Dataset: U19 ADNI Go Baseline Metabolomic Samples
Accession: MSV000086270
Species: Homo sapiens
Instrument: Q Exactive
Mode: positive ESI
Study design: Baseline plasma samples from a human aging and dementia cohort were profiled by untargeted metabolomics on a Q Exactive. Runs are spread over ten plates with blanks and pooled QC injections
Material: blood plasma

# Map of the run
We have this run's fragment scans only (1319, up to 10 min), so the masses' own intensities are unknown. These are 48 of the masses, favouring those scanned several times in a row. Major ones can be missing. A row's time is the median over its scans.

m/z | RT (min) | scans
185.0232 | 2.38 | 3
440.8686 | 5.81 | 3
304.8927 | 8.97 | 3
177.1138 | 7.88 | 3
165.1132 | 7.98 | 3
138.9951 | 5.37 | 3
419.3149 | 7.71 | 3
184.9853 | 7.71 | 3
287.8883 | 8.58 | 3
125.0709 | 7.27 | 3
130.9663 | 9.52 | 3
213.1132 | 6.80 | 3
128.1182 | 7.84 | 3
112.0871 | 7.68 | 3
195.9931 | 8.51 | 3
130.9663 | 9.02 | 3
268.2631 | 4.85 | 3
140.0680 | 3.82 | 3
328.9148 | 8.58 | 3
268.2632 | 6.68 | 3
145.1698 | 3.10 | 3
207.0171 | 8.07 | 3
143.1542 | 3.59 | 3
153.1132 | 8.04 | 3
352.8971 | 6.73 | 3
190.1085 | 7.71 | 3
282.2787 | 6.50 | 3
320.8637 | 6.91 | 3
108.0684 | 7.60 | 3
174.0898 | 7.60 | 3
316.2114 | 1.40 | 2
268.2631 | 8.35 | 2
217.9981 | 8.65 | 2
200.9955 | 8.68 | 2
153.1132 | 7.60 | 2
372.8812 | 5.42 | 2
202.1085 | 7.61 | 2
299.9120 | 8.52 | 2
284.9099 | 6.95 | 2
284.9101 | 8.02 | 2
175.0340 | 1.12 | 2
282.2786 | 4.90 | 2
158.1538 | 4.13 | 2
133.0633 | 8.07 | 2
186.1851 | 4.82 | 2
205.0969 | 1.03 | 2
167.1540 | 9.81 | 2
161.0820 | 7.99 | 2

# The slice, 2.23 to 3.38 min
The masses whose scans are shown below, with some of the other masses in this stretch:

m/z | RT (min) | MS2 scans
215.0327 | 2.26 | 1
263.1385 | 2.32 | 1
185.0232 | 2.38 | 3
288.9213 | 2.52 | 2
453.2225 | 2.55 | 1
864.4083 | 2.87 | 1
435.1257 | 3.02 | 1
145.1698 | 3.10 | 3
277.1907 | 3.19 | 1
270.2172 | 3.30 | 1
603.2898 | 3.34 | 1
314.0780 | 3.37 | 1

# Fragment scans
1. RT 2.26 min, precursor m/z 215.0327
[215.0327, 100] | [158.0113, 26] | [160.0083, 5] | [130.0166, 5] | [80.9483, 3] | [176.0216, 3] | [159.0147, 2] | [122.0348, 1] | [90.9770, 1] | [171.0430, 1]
Tentatively 8-chlorotheophylline, Cn1c(=O)c2[nH]c(Cl)nc2n(C)c1=O (C7H7ClN4O2, [M+H]+). (p = 0.70).
Chance of each structure for C7H7ClN4O2 [M+H]+: 0.70 8-chlorotheophylline, Cn1c(=O)c2[nH]c(Cl)nc2n(C)c1=O | 0.08 7-chloro-1,3-dimethylpurine-2,6-dione, Cn1c(=O)c2c(ncn2Cl)n(C)c1=O | 0.22 not listed
Assigned peaks: 215.0327: C7H8ClN4O2+ precursor | 176.0216: C5H7ClN3O2+ (C2HN lost) | 158.0113: C5H5ClN3O+ (C2H3NO lost) | 130.0166: C4H5ClN3+ (C3H3NO2 lost) | 122.0348: C5H4N3O+ (C2H4ClNO lost)

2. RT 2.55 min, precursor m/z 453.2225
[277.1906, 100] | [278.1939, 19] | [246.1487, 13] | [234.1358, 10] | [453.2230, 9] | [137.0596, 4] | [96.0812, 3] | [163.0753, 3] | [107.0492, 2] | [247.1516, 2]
Ion C22H33N2O8+, likely [M+H]+ of C22H32N2O8; structure open. (p = 0.79).
Chance of each structure for C22H32N2O8 [M+H]+: 0.14 CNCCCC(C#N)(c1ccc(OC2OC(C(=O)O)C(O)C(O)C2O)c(OC)c1)C(C)C (in silico) | 0.03 CNCCCC(C#N)(c1ccc(OC)c(OC2OC(C(=O)O)C(O)C(O)C2O)c1)C(C)C (in silico) | 0.83 not listed
Assigned peaks: 453.2230: C22H33N2O8+ precursor | 277.1906: C16H25N2O2+ (C6H8O6 lost) | 246.1487: C15H20NO2+ | 234.1358: C13H18N2O2+•

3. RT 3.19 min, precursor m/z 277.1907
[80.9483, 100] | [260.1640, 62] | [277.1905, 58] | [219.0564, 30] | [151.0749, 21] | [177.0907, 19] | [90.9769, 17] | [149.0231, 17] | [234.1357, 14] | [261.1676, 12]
Best ion formula, uncertain: C16H25N2O2+. This ion alone may not settle the call. Some main peaks are unassigned, so the spectrum may be mixed.

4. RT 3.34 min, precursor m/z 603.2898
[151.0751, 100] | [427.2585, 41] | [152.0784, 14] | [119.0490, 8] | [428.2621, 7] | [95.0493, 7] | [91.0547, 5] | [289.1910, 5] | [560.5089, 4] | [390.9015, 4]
Formula candidates: C31H43N2O10+, score 0.13. Precursor loses C6H8O6 to 427.2585. Small ions: 95.0493 C6H7O+.

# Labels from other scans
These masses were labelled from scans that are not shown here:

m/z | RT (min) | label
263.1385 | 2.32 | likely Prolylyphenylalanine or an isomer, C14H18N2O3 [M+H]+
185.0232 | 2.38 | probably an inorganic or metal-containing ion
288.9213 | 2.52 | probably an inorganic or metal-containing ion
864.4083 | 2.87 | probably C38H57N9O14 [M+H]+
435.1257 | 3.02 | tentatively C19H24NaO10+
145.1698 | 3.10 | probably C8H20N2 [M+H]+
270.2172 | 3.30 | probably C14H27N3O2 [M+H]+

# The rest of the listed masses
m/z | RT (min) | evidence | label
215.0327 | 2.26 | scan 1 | tentatively 8-chlorotheophylline, C7H7ClN4O2 [M+H]+
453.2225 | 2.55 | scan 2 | probably C22H32N2O8 [M+H]+
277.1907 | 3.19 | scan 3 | tentatively C16H25N2O2+ (the spectrum may be mixed)
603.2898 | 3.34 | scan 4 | no label
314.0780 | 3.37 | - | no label